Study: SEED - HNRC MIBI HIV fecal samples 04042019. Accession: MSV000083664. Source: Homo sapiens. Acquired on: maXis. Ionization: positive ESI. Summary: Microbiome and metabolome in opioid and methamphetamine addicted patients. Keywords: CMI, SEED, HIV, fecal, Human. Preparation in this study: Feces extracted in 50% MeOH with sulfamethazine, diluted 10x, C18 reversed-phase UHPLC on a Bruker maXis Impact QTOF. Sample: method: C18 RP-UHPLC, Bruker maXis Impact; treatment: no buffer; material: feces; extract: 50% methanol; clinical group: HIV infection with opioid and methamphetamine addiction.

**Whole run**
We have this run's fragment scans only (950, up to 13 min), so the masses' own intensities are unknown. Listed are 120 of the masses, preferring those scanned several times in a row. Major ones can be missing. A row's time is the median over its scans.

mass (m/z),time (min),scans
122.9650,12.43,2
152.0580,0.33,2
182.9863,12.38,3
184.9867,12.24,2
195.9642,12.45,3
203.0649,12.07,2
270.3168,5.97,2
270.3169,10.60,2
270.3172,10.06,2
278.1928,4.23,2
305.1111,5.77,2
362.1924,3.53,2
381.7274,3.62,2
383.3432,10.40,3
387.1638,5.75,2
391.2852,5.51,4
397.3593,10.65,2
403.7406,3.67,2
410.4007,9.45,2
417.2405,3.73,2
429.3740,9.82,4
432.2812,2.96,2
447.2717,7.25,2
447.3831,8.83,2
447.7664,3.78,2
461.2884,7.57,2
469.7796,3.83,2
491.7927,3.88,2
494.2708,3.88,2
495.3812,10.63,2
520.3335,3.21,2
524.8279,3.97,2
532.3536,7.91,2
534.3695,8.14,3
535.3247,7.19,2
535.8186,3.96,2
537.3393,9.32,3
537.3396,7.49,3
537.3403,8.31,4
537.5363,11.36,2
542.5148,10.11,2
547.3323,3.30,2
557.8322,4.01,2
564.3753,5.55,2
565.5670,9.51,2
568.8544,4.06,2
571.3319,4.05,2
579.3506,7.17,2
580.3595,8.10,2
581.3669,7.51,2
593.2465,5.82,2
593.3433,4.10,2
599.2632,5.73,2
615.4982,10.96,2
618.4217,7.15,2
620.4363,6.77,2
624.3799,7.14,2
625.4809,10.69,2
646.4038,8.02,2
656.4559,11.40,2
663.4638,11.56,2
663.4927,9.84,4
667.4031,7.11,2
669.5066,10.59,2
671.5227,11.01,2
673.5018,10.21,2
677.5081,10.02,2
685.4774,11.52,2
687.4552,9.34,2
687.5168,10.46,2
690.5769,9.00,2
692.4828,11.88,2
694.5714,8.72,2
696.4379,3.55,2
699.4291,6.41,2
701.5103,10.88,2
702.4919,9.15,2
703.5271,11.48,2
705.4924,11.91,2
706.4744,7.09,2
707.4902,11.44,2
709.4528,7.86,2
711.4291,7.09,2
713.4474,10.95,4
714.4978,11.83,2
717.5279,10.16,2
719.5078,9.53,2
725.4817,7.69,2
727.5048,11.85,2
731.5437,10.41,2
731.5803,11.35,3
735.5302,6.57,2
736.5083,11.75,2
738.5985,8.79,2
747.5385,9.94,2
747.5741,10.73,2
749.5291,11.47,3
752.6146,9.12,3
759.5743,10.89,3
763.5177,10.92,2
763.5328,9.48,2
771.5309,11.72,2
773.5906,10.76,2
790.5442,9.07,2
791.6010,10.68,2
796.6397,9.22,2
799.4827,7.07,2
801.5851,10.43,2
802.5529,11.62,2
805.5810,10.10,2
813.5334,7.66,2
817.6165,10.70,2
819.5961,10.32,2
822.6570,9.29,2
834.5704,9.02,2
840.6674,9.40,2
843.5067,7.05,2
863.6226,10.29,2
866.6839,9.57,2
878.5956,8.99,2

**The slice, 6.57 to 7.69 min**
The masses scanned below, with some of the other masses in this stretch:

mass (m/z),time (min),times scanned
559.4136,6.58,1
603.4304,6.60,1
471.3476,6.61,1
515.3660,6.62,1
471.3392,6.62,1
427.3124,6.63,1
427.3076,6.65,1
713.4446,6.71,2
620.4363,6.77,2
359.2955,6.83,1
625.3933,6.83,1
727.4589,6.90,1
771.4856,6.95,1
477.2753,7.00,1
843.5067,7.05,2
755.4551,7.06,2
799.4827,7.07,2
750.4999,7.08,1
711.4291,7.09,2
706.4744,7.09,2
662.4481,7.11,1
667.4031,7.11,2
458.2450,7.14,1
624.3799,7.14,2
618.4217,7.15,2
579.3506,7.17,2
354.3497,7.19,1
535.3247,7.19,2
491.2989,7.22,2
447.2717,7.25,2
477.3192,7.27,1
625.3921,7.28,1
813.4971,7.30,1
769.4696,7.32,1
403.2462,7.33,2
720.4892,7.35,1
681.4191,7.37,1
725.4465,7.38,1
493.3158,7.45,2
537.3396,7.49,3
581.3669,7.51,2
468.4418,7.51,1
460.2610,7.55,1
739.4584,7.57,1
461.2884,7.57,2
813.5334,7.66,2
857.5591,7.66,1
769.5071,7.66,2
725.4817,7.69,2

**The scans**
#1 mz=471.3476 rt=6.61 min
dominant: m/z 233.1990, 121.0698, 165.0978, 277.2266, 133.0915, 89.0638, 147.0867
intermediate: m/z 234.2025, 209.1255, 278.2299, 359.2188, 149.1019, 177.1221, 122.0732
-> Composition C30H47O4+; not identified further. A better scan would help confirm this. Much of the strong signal is not assigned to this ion.

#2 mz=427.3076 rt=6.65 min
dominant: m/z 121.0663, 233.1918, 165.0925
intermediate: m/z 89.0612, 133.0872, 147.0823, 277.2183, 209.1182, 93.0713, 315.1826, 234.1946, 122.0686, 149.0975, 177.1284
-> Likely CC(C)(C)CC(C)(C)c1ccc(OCCOCCOCCOCCOCCO)cc1 (C24H42O6, [M+H]+).
Peaks: 315.1826: C16H27O6+ from *c1ccc(OCCOCCOCCOCCOCCO)cc1; 277.2183: C18H29O2+ from *CCOCCOc1ccc(C(C)(C)CC(C)(C)C)cc1; 233.1918: C16H25O+ from *CCOc1ccc(C(C)(C)CC(C)(C)C)cc1; 209.1182: C12H17O3+; 177.1284: C12H17O+; 165.0925: C10H13O2+; 149.0975: C10H13O+; 147.0823: C10H11O+; 121.0663: C8H9O+; 93.0713: C7H9+
Possible structures for C24H42O6 [M+H]+ (probability): CC(C)(C)CC(C)(C)c1ccc(OCCOCCOCCOCCOCCO)cc1, p=0.72; CCCCCC(C)(C)c1ccc(OCCOCCOCCOCCOCCO)cc1, p=0.03; not listed, p=0.25

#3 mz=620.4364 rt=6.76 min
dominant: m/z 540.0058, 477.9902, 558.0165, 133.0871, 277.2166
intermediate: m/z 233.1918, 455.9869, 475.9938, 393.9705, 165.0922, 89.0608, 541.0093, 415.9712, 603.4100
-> Likely formula C32H58O10 ([M+NH4]+, ion C32H62NO10+). Much of the strong signal is not assigned to this ion.

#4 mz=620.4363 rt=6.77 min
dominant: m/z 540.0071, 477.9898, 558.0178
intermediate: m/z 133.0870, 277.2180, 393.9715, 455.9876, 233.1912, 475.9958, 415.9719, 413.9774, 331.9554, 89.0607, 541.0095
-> Composition C32H62NO10+; not identified further. A better scan would help confirm this. Much of the strong signal is not assigned to this ion.

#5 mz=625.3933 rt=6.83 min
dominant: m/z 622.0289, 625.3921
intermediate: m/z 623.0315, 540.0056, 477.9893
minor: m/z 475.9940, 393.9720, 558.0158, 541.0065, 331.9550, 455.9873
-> Composition C32H58NaO10+; not identified further. Another ion of the same compound would help confirm this. Much of the strong signal is not assigned to this ion.

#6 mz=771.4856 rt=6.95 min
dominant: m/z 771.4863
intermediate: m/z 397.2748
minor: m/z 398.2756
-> Ion formula probably C39H72NaO13+. Another ion of the same compound would help confirm this.

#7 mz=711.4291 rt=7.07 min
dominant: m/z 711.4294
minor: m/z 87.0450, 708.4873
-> Ion formula probably C36H64NaO12+. Another ion of the same compound would help confirm this.
Peaks: 711.4294: C36H64NaO12+ precursor; 87.0450: C4H7O2+

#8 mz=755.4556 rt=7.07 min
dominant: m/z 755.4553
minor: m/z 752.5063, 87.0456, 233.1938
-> Likely formula C38H68O13 ([M+Na]+, ion C38H68NaO13+). Another ion of the same compound would help confirm this.
Peaks: 755.4553: C38H68NaO13+ precursor; 233.1938: C16H25O+; 87.0456: C4H7O2+

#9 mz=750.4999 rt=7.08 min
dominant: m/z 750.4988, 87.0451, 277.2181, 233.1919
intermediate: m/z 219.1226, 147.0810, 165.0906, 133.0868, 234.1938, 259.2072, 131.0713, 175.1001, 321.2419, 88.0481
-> Appears at about the same time as scan 8, and the two masses fit one molecule, C38H68O13, as [M+Na]+ there and [M+NH4]+ here. Tentatively CCCCCCCCc1ccc(OCCOCCOCCOCCOCCOCCOCCOCCOCCOCCOCCOC(C)=O)cc1 or a related isomer (C38H68O13, [M+NH4]+).
Peaks: 750.4988: C38H72NO13+ precursor; 277.2181: C18H29O2+; 259.2072: C18H27O+; 233.1919: C16H25O+; 219.1226: C10H19O5+; 147.0810: C10H11O+; 131.0713: C6H11O3+; 87.0451: C4H7O2+

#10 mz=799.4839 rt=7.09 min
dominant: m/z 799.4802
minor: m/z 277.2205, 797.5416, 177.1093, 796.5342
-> Composition C40H72NaO14+; not identified further. Another ion of the same compound would help confirm this.

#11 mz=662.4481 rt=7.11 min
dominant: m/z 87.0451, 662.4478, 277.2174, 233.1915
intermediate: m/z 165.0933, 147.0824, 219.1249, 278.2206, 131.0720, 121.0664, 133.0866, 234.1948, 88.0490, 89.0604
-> Tentatively CCCCCCCCc1ccc(OCCOCCOCCOCCOCCOCCOCCOCCOCCOC(C)=O)cc1 or a related isomer (C34H60O11, [M+NH4]+).
Peaks: 662.4478: C34H64NO11+ precursor; 277.2174: C18H29O2+; 233.1915: C16H25O+; 219.1249: C10H19O5+; 165.0933: C10H13O2+; 147.0824: C10H11O+; 131.0720: C6H11O3+; 121.0664: C8H9O+; 89.0604: C4H9O2+; 87.0451: C4H7O2+
Possible structures for C34H60O11 [M+NH4]+ (probability): CCCCCCCCc1ccc(OCCOCCOCCOCCOCCOCCOCCOCCOCCOC(C)=O)cc1, p=0.22; CC(=O)OCCOCCOCCOCCOCCOCCOCCOCCOCCOc1ccc(C(C)(C)CC(C)(C)C)cc1 (in silico), p=0.06; not listed, p=0.72

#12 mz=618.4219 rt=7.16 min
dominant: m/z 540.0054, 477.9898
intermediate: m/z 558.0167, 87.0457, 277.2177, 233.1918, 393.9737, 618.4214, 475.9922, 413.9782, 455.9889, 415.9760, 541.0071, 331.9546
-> Composition C32H60NO10+; not identified further. Much of the strong signal is not assigned to this ion.

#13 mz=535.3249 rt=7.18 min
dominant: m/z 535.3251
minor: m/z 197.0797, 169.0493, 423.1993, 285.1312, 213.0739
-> Ion formula probably C28H48NaO8+. A better scan would help confirm this.
Peaks: 535.3251: C28H48NaO8+ precursor; 423.1993: C20H32NaO8+; 213.0739: C8H14NaO5+; 197.0797: C8H14NaO4+; 169.0493: C6H10NaO4+

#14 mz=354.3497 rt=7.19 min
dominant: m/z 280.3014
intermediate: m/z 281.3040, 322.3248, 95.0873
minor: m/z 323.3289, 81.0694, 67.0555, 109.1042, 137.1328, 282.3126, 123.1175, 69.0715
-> Losses from the precursor: CH4O to 322.3248. Small ions: 95.0873 C7H11+. Ranked ion formulas (unconfirmed): C21H44N3O+, score 0.39. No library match.

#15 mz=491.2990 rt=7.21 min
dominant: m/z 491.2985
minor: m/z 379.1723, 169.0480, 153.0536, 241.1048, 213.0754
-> Likely formula C26H44O7 ([M+Na]+, ion C26H44NaO7+).
Peaks: 491.2985: C26H44NaO7+ precursor; 213.0754: C8H14NaO5+; 169.0480: C6H10NaO4+; 153.0536: C6H10NaO3+

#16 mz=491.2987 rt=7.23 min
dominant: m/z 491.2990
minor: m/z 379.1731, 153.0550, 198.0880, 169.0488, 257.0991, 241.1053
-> Likely formula C26H44O7 ([M+Na]+, ion C26H44NaO7+).
Peaks: 491.2990: C26H44NaO7+ precursor; 379.1731: C18H28NaO7+; 169.0488: C6H10NaO4+; 153.0550: C8H9O3+

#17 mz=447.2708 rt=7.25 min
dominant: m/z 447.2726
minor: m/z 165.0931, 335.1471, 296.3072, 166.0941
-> Likely formula C24H40O6 ([M+Na]+, ion C24H40NaO6+).
Peaks: 447.2726: C24H40NaO6+ precursor; 335.1471: C16H24NaO6+; 165.0931: C10H13O2+
Possible structures for C24H40O6 [M+Na]+ (probability): CC(=O)OCCOCCOCCOCCOc1ccc(C(C)(C)CC(C)(C)C)cc1 (in silico), p=0.16; not listed, p=0.84

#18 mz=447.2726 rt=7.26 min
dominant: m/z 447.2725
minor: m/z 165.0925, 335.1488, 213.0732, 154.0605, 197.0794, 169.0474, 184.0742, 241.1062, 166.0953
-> Likely formula C24H40O6 ([M+Na]+, ion C24H40NaO6+).
Peaks: 447.2725: C24H40NaO6+ precursor; 335.1488: C16H24NaO6+; 241.1062: C10H18NaO5+; 197.0794: C8H14NaO4+; 169.0474: C6H10NaO4+; 165.0925: C10H13O2+
Possible structures for C24H40O6 [M+Na]+ (probability): CC(=O)OCCOCCOCCOCCOc1ccc(C(C)(C)CC(C)(C)C)cc1 (in silico), p=0.16; not listed, p=0.84

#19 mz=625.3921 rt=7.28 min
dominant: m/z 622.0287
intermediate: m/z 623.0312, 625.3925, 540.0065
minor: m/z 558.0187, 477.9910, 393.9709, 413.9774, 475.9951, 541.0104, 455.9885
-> Composition C32H58NaO10+; not identified further. Another ion of the same compound would help confirm this. Much of the strong signal is not assigned to this ion.

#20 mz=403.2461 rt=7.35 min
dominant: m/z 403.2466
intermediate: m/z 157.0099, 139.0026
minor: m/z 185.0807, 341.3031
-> Ion formula probably C22H36NaO5+.
Peaks: 403.2466: C22H36NaO5+ precursor; 185.0807: C7H14NaO4+
Possible structures for C22H36O5 [M+Na]+ (probability): Limaprost, CCCCC(C)CC(O)C=CC1C(O)CC(=O)C1CCCCC=CC(=O)O, p=0.11; not listed, p=0.89

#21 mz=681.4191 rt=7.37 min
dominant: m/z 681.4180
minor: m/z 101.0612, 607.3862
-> Likely formula C35H62O11 ([M+Na]+, ion C35H62NaO11+). Another ion of the same compound would help confirm this.
Peaks: 681.4180: C35H62NaO11+ precursor; 101.0612: C5H9O2+

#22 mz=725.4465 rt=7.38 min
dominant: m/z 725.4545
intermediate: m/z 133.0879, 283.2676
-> Ion formula probably C43H67O5P2+. A better scan would help confirm this.

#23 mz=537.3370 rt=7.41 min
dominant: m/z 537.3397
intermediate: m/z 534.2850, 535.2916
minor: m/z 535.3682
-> Ion formula probably C28H50NaO8+. Another ion of the same compound would help confirm this.

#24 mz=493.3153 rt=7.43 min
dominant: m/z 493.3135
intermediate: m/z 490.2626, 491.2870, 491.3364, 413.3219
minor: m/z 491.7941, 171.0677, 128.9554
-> Composition C26H46NaO7+; not identified further. Another ion of the same compound would help confirm this.

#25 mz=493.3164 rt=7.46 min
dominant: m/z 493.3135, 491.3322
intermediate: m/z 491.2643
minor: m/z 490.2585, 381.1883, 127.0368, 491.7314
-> Composition C26H46NaO7+; not identified further. Another ion of the same compound would help confirm this.

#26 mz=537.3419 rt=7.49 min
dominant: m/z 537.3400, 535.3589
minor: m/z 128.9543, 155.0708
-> Composition C28H50NaO8+; not identified further. Another ion of the same compound would help confirm this.

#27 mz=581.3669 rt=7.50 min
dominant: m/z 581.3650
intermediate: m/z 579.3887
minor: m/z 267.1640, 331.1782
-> Composition C30H54NaO9+; not identified further. Another ion of the same compound would help confirm this.

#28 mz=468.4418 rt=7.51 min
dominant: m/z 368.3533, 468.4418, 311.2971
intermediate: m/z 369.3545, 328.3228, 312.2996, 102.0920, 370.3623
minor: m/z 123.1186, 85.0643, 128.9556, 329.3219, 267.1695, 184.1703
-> Tentatively CCCCCCCCCCCCCCCCCC(=O)OCCN1C(C)(C)CC(O)CC1(C)C or a related isomer (C29H57NO3, [M+H]+). Likely class: Fatty Acyls.
Peaks: 468.4418: C29H58NO3+ precursor; 368.3533: C23H46NO2+; 328.3228: C20H42NO2+; 311.2971: C20H39O2+; 123.1186: C9H15+; 102.0920: C5H12NO+

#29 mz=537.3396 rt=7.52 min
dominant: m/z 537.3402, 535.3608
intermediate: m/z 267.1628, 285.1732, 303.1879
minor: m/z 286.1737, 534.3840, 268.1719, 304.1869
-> Ion formula probably C28H50NaO8+. Another ion of the same compound would help confirm this.

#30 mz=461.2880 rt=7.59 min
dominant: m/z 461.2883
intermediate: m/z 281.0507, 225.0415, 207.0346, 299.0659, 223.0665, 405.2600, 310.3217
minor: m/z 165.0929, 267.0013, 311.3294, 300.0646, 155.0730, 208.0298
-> Likely siloxane background ion.

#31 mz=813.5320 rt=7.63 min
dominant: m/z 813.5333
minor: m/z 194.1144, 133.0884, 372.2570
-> Ion formula probably C42H78NaO13+. Another ion of the same compound would help confirm this.

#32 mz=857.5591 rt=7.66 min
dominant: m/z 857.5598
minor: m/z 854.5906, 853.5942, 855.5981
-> Ion formula probably C44H82NaO14+. Another ion of the same compound would help confirm this.

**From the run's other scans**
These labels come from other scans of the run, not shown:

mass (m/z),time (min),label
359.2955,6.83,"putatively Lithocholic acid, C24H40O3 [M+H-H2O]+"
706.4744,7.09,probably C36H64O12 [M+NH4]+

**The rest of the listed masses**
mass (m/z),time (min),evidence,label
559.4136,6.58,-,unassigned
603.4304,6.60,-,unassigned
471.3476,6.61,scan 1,probably C30H47O4+ (the spectrum may be mixed)
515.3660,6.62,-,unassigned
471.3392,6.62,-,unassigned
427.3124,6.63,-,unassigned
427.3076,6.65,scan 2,"likely CC(C)(C)CC(C)(C)c1ccc(OCCOCCOCCOCCOCCO)cc1, C24H42O6 [M+H]+, usually a lab contaminant"
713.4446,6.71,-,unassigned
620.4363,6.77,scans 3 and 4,probably C32H58O10 [M+NH4]+ (the spectrum may be mixed)
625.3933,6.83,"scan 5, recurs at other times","probably C32H58NaO10+ (the spectrum may be mixed) (perhaps background, or a peak's tail)"
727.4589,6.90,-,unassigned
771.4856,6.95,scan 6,tentatively C39H72NaO13+
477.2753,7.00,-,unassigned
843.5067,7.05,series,"likely a PEG-type polymer or detergent, one of a series with steps of C2H4O"
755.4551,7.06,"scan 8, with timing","probably [M+Na]+ of the molecule that gives 750.4999 (C38H68O13), usually a lab contaminant"
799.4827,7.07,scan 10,"probably C40H72NaO14+, in a PEG-type series, so probably a contaminant"
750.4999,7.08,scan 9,"tentatively CCCCCCCCc1ccc(OCCOCCOCCOCCOCCOCCOCCOCCOCCOCCOCCOC(C)=O)cc1 or an isomer, C38H68O13 [M+NH4]+, usually a lab contaminant"
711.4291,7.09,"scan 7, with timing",probably [M+Na]+ of the molecule that gives 706.4744 (C36H64O12)
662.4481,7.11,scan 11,"tentatively CCCCCCCCc1ccc(OCCOCCOCCOCCOCCOCCOCCOCCOCCOC(C)=O)cc1 or an isomer, C34H60O11 [M+NH4]+, usually a lab contaminant"
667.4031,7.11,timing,"probably [M+Na]+ of the molecule that gives 662.4481 (C34H60O11), usually a lab contaminant"
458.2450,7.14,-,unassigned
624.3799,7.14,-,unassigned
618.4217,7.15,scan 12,probably C32H60NO10+ (the spectrum may be mixed)
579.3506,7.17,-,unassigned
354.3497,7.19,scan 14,unassigned
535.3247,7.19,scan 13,tentatively C28H48NaO8+
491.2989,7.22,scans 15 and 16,probably C26H44O7 [M+Na]+
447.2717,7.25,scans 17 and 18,probably C24H40O6 [M+Na]+
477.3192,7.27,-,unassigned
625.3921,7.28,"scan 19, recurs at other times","probably C32H58NaO10+ (the spectrum may be mixed) (perhaps background, or a peak's tail)"
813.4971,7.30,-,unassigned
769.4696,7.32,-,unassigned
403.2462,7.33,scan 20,tentatively C22H36NaO5+
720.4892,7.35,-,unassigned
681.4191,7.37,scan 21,probably C35H62O11 [M+Na]+
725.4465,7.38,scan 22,tentatively C43H67O5P2+
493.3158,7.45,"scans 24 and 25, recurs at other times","probably C26H46NaO7+ (perhaps background, or a peak's tail)"
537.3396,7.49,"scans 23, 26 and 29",tentatively C28H50NaO8+
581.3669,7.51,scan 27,probably C30H54NaO9+
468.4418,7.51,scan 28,"tentatively CCCCCCCCCCCCCCCCCC(=O)OCCN1C(C)(C)CC(O)CC1(C)C or an isomer, C29H57NO3 [M+H]+, usually a lab contaminant"
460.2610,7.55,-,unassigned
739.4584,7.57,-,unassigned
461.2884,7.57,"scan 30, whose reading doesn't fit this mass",unassigned
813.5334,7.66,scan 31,tentatively C42H78NaO13+
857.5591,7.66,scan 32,tentatively C44H82NaO14+
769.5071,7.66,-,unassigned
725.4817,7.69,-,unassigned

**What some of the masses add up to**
- At 7.08 min, 2 masses probably come from one molecule, tentatively CCCCCCCCc1ccc(OCCOCCOCCOCCOCCOCCOCCOCCOCCOCCOCCOC(C)=O)cc1 or an isomer (C38H68O13), usually a lab contaminant: 750.4999 [M+NH4]+ and 755.4551 [M+Na]+.
- At 7.09 min, 2 masses probably come from one molecule, C36H64O12: 706.4744 [M+NH4]+ and 711.4291 [M+Na]+.
- At 7.11 min, 2 masses probably come from one molecule, tentatively CCCCCCCCc1ccc(OCCOCCOCCOCCOCCOCCOCCOCCOCCOC(C)=O)cc1 or an isomer (C34H60O11), usually a lab contaminant: 662.4481 [M+NH4]+ and 667.4031 [M+Na]+.